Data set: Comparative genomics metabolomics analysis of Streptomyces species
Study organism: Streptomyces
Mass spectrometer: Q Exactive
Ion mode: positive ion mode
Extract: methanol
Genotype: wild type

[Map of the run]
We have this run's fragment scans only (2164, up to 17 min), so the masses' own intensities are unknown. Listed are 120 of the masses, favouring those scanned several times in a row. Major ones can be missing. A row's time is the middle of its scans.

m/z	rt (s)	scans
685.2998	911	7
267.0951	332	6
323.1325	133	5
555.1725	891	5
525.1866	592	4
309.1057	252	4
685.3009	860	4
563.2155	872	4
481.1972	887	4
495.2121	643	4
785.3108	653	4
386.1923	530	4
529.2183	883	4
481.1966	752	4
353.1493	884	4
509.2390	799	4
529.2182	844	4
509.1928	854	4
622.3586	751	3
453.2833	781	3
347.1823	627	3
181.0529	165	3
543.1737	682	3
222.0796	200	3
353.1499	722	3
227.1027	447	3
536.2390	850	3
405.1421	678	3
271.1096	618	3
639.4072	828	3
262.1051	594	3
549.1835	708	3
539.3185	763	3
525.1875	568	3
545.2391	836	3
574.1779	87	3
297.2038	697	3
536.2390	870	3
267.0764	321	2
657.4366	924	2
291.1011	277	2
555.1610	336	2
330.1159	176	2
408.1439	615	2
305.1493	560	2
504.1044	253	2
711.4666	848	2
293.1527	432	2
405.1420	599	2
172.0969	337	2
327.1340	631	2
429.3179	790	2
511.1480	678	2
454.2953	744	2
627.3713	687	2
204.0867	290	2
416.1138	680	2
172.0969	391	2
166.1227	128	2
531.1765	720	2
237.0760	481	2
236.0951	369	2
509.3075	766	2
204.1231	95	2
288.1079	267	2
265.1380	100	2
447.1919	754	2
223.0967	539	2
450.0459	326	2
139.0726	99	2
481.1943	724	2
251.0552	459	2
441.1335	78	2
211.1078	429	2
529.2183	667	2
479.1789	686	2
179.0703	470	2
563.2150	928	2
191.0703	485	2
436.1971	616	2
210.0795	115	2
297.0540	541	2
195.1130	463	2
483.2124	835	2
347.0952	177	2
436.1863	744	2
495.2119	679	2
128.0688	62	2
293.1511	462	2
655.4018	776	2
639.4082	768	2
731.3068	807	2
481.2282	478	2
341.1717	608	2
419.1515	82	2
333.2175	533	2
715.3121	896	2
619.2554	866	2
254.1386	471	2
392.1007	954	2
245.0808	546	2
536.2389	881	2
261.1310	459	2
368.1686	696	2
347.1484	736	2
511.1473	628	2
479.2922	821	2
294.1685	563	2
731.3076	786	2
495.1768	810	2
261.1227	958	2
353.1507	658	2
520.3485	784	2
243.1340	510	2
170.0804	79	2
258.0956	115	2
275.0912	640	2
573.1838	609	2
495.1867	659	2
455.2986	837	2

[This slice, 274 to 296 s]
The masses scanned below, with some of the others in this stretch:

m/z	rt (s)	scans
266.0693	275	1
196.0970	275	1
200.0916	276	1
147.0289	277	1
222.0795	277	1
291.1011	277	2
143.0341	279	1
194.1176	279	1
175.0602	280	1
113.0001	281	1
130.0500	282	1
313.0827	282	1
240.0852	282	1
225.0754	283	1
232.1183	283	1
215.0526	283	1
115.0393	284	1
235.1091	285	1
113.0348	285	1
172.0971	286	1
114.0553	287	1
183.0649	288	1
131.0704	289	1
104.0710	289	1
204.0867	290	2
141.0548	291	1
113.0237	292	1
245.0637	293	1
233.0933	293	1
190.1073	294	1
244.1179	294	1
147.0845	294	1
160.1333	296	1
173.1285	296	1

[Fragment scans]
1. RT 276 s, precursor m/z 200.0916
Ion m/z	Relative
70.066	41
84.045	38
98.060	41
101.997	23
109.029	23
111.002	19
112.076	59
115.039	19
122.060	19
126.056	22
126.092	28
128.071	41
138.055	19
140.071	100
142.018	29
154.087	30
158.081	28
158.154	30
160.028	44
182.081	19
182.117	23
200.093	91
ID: Ion formula C9H14NO4+; adduct and structure open. Estimated probability 0.99.
Fragment ions:
  m/z 70.066 C4H8N+
  m/z 84.045 C4H6NO+
  m/z 98.060 C5H8NO+
  m/z 109.029 C6H5O2+ (C3H9NO2 lost)
  m/z 112.076 C6H10NO+ (C3H4O3 lost)
  m/z 115.039 C5H7O3+ (C4H7NO lost)
  m/z 122.060 C7H8NO+ (C2H6O3 lost)
  m/z 126.056 C6H8NO2+ (C3H6O2 lost)
  m/z 126.092 C7H12NO+ (C2H2O3 lost)
  m/z 128.071 C6H10NO2+ (C3H4O2 lost)
  m/z 138.055 C7H8NO2+ (C2H6O2 lost)
  m/z 140.071 C7H10NO2+ (C2H4O2 lost)
  m/z 154.087 C8H12NO2+ (CH2O2 lost)
  m/z 158.081 C7H12NO3+ (C2H2O lost)
  m/z 182.081 C9H12NO3+ (H2O lost)
  m/z 200.093 C9H14NO4+ (precursor)

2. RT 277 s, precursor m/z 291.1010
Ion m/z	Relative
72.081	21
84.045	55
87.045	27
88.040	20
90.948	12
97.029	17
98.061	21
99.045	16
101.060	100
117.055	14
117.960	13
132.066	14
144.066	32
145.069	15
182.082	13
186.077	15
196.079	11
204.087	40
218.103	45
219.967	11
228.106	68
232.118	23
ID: Ion formula probably C11H19N2O5S+. Estimated probability 0.65.
Fragment ions:
  m/z 72.081 C4H10N+
  m/z 84.045 C4H6NO+
  m/z 87.045 C4H7O2+
  m/z 88.040 C3H6NO2+
  m/z 97.029 C5H5O2+
  m/z 98.061 C5H8NO+
  m/z 99.045 C5H7O2+
  m/z 101.060 C5H9O2+
  m/z 117.055 C5H9O3+
  m/z 117.960 C2NO3S+
  m/z 132.066 C5H10NO3+
  m/z 144.066 C6H10NO3+
  m/z 182.082 C9H12NO3+
  m/z 186.077 C8H12NO4+
  m/z 196.079 C10H14NOS+ (CH5NO4 lost)
  m/z 204.087 C8H14NO5+ (C3H5NS lost)
  m/z 218.103 C9H16NO5+ (C2H3NS lost)
  m/z 232.118 C10H18NO5+ (CHNS lost)

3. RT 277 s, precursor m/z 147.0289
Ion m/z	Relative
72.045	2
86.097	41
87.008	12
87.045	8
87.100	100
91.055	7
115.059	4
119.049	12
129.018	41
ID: Losses from the precursor: H2O to 129.018, C2H4O2 to 87.008. Low-mass fragments fit 129.018 C5H5O4+, 87.045 C4H7O2+, 87.008 C3H3O3+. No formula scored well. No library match.

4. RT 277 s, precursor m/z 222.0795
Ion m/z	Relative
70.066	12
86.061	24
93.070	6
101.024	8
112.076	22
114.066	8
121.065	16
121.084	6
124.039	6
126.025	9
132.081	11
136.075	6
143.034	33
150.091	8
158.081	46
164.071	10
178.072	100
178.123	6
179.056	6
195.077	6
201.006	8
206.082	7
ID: Ion formula probably C8H16NO4S+. Estimated probability 0.65.
Fragment ions:
  m/z 70.066 C4H8N+
  m/z 86.061 C4H8NO+
  m/z 93.070 C7H9+
  m/z 101.024 C4H5O3+
  m/z 112.076 C6H10NO+
  m/z 121.065 C8H9O+
  m/z 124.039 C6H6NO2+
  m/z 136.075 C8H10NO+
  m/z 143.034 C6H7O4+
  m/z 158.081 C7H12NO3+ (CH4OS lost)

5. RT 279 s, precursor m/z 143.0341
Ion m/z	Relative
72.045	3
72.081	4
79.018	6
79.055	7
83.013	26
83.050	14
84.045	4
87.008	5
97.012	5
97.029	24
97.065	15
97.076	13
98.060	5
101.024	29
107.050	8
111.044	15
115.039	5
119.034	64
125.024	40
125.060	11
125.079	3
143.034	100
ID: Ion formula C6H7O4+; adduct and structure open. Estimated probability 0.99.
Fragment ions:
  m/z 79.018 C5H3O+ (CH2O2 + H2O lost)
  m/z 83.013 C4H3O2+ (C2H4O2 lost)
  m/z 87.008 C3H3O3+ (C3H4O lost)
  m/z 97.029 C5H5O2+ (CH2O2 lost)
  m/z 101.024 C4H5O3+ (C2H2O lost)
  m/z 115.039 C5H7O3+ (CO lost)
  m/z 125.024 C6H5O3+ (H2O lost)
  m/z 143.034 C6H7O4+ (precursor)

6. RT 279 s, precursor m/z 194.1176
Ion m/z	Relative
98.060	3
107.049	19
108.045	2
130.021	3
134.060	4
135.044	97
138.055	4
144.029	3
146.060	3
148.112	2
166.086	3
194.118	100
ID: Ion formula C11H16NO2+; adduct and structure open. Estimated probability 0.99.
Fragment ions:
  m/z 107.049 C7H7O+ (C4H9NO lost)
  m/z 134.060 C8H8NO+ (C3H8O lost)
  m/z 135.044 C8H7O2+ (C3H9N lost)
  m/z 194.118 C11H16NO2+ (precursor)

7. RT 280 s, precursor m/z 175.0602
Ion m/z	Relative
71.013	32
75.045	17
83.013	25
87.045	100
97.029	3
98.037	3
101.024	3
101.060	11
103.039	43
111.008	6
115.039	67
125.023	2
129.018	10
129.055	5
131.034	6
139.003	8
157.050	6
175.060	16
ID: Ion formula C7H11O5+; adduct and structure open. Estimated probability 1.00.
Fragment ions:
  m/z 71.013 C3H3O2+
  m/z 75.045 C3H7O2+
  m/z 83.013 C4H3O2+ (C3H8O3 lost)
  m/z 87.045 C4H7O2+ (C3H4O3 lost)
  m/z 101.060 C5H9O2+ (C2H2O3 lost)
  m/z 103.039 C4H7O3+ (C3H4O2 lost)
  m/z 111.008 C5H3O3+
  m/z 115.039 C5H7O3+ (C2H4O2 lost)
  m/z 129.018 C5H5O4+ (C2H6O lost)
  m/z 129.055 C6H9O3+ (CH2O2 lost)
  m/z 131.034 C5H7O4+ (C2H4O lost)
  m/z 157.050 C7H9O4+ (H2O lost)
  m/z 175.060 C7H11O5+ (precursor)

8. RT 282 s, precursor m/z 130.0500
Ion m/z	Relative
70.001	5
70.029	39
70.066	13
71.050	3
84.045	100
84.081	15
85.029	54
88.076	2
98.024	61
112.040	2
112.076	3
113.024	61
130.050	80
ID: Ion formula C5H8NO3+; adduct and structure open. Estimated probability 0.99.
Fragment ions:
  m/z 70.029 C3H4NO+ (C2H4O2 lost)
  m/z 84.045 C4H6NO+ (CH2O2 lost)
  m/z 85.029 C4H5O2+ (CH3NO lost)
  m/z 98.024 C4H4NO2+ (CH4O lost)
  m/z 113.024 C5H5O3+ (NH3 lost)
  m/z 130.050 C5H8NO3+ (precursor)

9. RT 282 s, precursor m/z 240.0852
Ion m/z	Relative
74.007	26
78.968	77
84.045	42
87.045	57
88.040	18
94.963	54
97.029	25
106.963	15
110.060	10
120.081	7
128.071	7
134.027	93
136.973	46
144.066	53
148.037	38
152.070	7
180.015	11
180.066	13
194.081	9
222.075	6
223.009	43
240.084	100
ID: Losses from the precursor: CH2O2 to 194.081, C2H4O2 to 180.066. Low-mass fragments fit 144.066 C6H10NO3+, 128.071 C6H10NO2+, 120.081 C8H10N+, 110.060 C6H8NO+, 97.029 C5H5O2+, 88.040 C3H6NO2+, 87.045 C4H7O2+, 84.045 C4H6NO+. No formula scored well. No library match.

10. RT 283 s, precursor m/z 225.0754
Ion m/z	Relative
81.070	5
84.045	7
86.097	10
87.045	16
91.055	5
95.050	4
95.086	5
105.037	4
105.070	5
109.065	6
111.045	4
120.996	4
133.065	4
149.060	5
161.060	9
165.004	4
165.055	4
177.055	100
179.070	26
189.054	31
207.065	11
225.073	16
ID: C11H13O5+; most likely C11H12O5 as [M+H]+. No structure assigned. Estimated probability 0.84.
Fragment ions:
  m/z 81.070 C6H9+
  m/z 87.045 C4H7O2+
  m/z 91.055 C7H7+
  m/z 95.050 C6H7O+
  m/z 95.086 C7H11+
  m/z 105.070 C8H9+
  m/z 109.065 C7H9O+
  m/z 111.045 C6H7O2+
  m/z 149.060 C9H9O2+ (C2H4O3 lost)
  m/z 161.060 C10H9O2+ (CH2O2 + H2O lost)
  m/z 165.055 C9H9O3+ (C2H4O2 lost)
  m/z 177.055 C10H9O3+ (CH4O2 lost)
  m/z 179.070 C10H11O3+ (CH2O2 lost)
  m/z 189.054 C11H9O3+ (2 H2O lost)
  m/z 207.065 C11H11O4+ (H2O lost)

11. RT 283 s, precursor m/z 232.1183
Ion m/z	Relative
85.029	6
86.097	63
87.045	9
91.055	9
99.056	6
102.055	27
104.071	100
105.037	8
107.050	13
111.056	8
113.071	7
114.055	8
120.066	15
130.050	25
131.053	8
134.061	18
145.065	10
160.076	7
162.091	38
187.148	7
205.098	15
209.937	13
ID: C10H18NO5+; most likely C10H17NO5 as [M+H]+. No structure assigned. A better scan would help confirm this. Estimated probability 0.76.
Fragment ions:
  m/z 85.029 C4H5O2+
  m/z 86.097 C5H12N+
  m/z 87.045 C4H7O2+
  m/z 91.055 C7H7+
  m/z 102.055 C4H8NO2+
  m/z 104.071 C4H10NO2+
  m/z 107.050 C7H7O+
  m/z 114.055 C5H8NO2+
  m/z 120.066 C4H10NO3+
  m/z 130.050 C5H8NO3+
  m/z 134.061 C8H8NO+
  m/z 160.076 C10H10NO+

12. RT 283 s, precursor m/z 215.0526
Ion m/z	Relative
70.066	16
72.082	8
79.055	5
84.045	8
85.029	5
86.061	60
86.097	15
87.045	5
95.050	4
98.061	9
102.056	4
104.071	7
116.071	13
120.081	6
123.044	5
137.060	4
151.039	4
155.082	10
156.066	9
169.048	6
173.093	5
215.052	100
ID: Low-mass fragments fit 87.045 C4H7O2+, 84.045 C4H6NO+. No formula scored well. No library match.

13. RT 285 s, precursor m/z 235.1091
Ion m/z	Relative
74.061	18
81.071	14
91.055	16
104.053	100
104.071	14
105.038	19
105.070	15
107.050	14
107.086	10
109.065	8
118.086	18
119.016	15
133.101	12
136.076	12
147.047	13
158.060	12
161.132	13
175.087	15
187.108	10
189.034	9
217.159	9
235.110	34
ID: Losses from the precursor: C2H4O2 to 175.087. Low-mass fragments fit 136.076 C8H10NO+, 133.101 C10H13+, 109.065 C7H9O+, 107.086 C8H11+, 107.050 C7H7O+, 105.070 C8H9+, 91.055 C7H7+, 81.071 C6H9+, 74.061 C3H8NO+. No formula scored well. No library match.

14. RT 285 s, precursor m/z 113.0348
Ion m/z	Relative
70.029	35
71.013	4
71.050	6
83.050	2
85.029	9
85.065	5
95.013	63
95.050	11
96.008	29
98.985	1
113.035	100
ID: C4H5N2O2+; most likely C4H4N2O2 as [M+H]+. No structure assigned.

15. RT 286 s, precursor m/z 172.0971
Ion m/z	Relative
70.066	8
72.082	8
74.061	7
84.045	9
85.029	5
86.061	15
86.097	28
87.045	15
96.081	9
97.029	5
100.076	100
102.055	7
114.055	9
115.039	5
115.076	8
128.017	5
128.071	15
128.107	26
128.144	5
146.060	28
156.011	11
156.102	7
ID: Ion formula C8H14NO3+; adduct and structure open. Estimated probability 0.99.
Fragment ions:
  m/z 70.066 C4H8N+
  m/z 72.082 C4H10N+
  m/z 74.061 C3H8NO+ (C5H6O2 lost)
  m/z 84.045 C4H6NO+ (C4H8O2 lost)
  m/z 85.029 C4H5O2+ (C4H9NO lost)
  m/z 86.061 C4H8NO+ (C4H6O2 lost)
  m/z 86.097 C5H12N+ (C3H2O3 lost)
  m/z 87.045 C4H7O2+ (C4H7NO lost)
  m/z 96.081 C6H10N+ (C2H4O3 lost)
  m/z 97.029 C5H5O2+ (C3H9NO lost)
  m/z 100.076 C5H10NO+ (C3H4O2 lost)
  m/z 102.055 C4H8NO2+ (C4H6O lost)
  m/z 114.055 C5H8NO2+ (C3H6O lost)
  m/z 115.039 C5H7O3+ (C3H7N lost)
  m/z 115.076 C6H11O2+ (C2H3NO lost)
  m/z 128.071 C6H10NO2+ (C2H4O lost)
  m/z 128.107 C7H14NO+ (CO2 lost)

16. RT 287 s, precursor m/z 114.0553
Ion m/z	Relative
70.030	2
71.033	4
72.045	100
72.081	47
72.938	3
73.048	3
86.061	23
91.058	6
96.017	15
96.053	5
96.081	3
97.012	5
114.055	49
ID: C5H8NO2+; most likely C5H7NO2 as [M+H]+. No structure assigned. Estimated probability 0.84.
Fragment ions:
  m/z 72.045 C3H6NO+ (C2H2O lost)
  m/z 86.061 C4H8NO+ (CO lost)
  m/z 114.055 C5H8NO2+ (precursor)

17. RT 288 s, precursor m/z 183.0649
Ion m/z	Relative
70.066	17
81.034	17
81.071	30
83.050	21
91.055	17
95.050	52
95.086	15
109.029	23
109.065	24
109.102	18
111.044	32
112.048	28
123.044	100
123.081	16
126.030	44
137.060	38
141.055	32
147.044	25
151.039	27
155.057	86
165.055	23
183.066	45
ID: Losses from the precursor: CH4O to 151.039, C2H2O to 141.055, CH2O2 to 137.060, C2H4O2 to 123.044. Low-mass fragments fit 141.055 C7H9O3+, 123.081 C8H11O+, 123.044 C7H7O2+, 111.044 C6H7O2+, 109.065 C7H9O+, 109.029 C6H5O2+, 95.086 C7H11+, 95.050 C6H7O+, 91.055 C7H7+, 83.050 C5H7O+, 81.071 C6H9+, 81.034 C5H5O+. No formula scored well. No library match.

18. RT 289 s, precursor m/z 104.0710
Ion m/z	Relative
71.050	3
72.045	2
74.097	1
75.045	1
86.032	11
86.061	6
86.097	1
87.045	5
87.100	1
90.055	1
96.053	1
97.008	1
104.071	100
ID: C4H10NO2+; most likely C4H9NO2 as [M+H]+. No structure assigned.

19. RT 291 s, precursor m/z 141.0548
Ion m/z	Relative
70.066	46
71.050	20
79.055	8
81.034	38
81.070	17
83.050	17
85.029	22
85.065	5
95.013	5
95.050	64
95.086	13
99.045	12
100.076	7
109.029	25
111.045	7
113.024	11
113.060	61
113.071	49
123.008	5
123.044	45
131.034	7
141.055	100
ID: Losses from the precursor: H2O to 123.044, CO to 113.060, CH2O2 to 95.050, C2H4O2 to 81.034. Low-mass fragments fit 123.044 C7H7O2+, 113.060 C6H9O2+, 113.024 C5H5O3+, 111.045 C6H7O2+, 109.029 C6H5O2+, 99.045 C5H7O2+, 95.050 C6H7O+, 95.013 C5H3O2+, 85.065 C5H9O+, 85.029 C4H5O2+, 83.050 C5H7O+, 81.070 C6H9+, 81.034 C5H5O+, 79.055 C6H7+. No formula scored well. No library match.

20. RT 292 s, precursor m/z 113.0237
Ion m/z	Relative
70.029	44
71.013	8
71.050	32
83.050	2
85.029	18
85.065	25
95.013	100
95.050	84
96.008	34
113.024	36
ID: C5H5O3+; most likely C5H4O3 as [M+H]+. No structure assigned.

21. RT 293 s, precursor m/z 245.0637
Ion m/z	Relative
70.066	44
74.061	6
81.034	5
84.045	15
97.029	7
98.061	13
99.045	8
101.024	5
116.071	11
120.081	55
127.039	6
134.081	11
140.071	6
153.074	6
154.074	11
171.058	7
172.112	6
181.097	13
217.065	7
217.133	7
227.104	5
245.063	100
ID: Low-mass fragments fit 140.071 C7H10NO2+, 101.024 C4H5O3+, 99.045 C5H7O2+, 98.061 C5H8NO+, 84.045 C4H6NO+, 81.034 C5H5O+. No formula scored well. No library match.

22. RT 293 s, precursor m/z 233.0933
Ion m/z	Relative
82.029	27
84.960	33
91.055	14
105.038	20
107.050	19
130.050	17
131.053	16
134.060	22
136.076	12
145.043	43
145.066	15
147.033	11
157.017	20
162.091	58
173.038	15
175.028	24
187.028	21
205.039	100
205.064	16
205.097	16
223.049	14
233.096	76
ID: Low-mass fragments fit 162.091 C10H12NO+, 136.076 C8H10NO+, 134.060 C8H8NO+, 107.050 C7H7O+, 91.055 C7H7+, 82.029 C4H4NO+. No formula scored well. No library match.

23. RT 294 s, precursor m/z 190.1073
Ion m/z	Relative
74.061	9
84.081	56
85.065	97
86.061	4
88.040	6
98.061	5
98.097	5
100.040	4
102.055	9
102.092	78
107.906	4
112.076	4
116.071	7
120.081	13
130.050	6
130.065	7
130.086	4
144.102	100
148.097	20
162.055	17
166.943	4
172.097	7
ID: Ion formula C8H16NO4+; adduct and structure open. Estimated probability 1.00. Class: Carboxylic acids and derivatives.
Fragment ions:
  m/z 74.061 C3H8NO+
  m/z 84.081 C5H10N+
  m/z 85.065 C5H9O+
  m/z 86.061 C4H8NO+
  m/z 88.040 C3H6NO2+
  m/z 98.061 C5H8NO+ (C3H8O3 lost)
  m/z 98.097 C6H12N+ (C2H4O4 lost)
  m/z 100.040 C4H6NO2+ (C4H10O2 lost)
  m/z 102.055 C4H8NO2+ (C4H8O2 lost)
  m/z 102.092 C5H12NO+ (C3H4O3 lost)
  m/z 116.071 C5H10NO2+ (C3H6O2 lost)
  m/z 130.050 C5H8NO3+ (C3H8O lost)
  m/z 130.086 C6H12NO2+ (C2H4O2 lost)
  m/z 144.102 C7H14NO2+ (CH2O2 lost)
  m/z 148.097 C6H14NO3+ (C2H2O lost)
  m/z 172.097 C8H14NO3+ (H2O lost)

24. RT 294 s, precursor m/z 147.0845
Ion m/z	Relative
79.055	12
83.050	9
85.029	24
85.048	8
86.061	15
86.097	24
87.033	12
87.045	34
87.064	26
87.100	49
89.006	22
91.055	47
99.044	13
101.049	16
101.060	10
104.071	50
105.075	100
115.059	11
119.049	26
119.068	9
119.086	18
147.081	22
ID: Ion formula C6H12NO3+; adduct and structure open. What was isolated is the M+1 isotope of that ion.

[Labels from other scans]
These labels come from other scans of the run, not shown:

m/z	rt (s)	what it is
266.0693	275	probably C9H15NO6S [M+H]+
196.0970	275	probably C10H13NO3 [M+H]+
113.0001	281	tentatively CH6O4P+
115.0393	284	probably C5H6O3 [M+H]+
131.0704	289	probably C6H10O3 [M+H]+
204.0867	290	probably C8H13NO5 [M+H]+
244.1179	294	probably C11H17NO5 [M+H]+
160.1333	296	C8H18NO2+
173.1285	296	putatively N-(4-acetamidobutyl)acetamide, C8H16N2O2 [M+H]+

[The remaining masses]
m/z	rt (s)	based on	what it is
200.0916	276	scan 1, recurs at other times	C9H14NO4+ (perhaps background, or a peak's tail)
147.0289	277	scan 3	unknown
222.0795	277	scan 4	tentatively C8H16NO4S+
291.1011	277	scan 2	tentatively C11H19N2O5S+
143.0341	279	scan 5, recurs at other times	C6H7O4+ (perhaps background, or a peak's tail)
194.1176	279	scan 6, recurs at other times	C11H16NO2+ (perhaps background, or a peak's tail)
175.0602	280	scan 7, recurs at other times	C7H11O5+ (perhaps background, or a peak's tail)
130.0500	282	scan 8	C5H8NO3+
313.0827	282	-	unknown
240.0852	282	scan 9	unknown
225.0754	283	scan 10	probably C11H12O5 [M+H]+
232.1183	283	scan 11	probably C10H17NO5 [M+H]+
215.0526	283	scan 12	unknown
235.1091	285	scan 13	unknown
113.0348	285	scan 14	probably C4H4N2O2 [M+H]+
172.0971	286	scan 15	C8H14NO3+
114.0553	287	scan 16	probably C5H7NO2 [M+H]+
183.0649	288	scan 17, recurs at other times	unknown (perhaps background, or a peak's tail)
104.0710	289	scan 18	probably C4H9NO2 [M+H]+
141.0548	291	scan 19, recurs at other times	unknown (perhaps background, or a peak's tail)
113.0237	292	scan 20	probably C5H4O3 [M+H]+
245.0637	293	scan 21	unknown
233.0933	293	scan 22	unknown
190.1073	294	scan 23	C8H16NO4+
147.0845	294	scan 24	perhaps an isotope peak of C6H12NO3+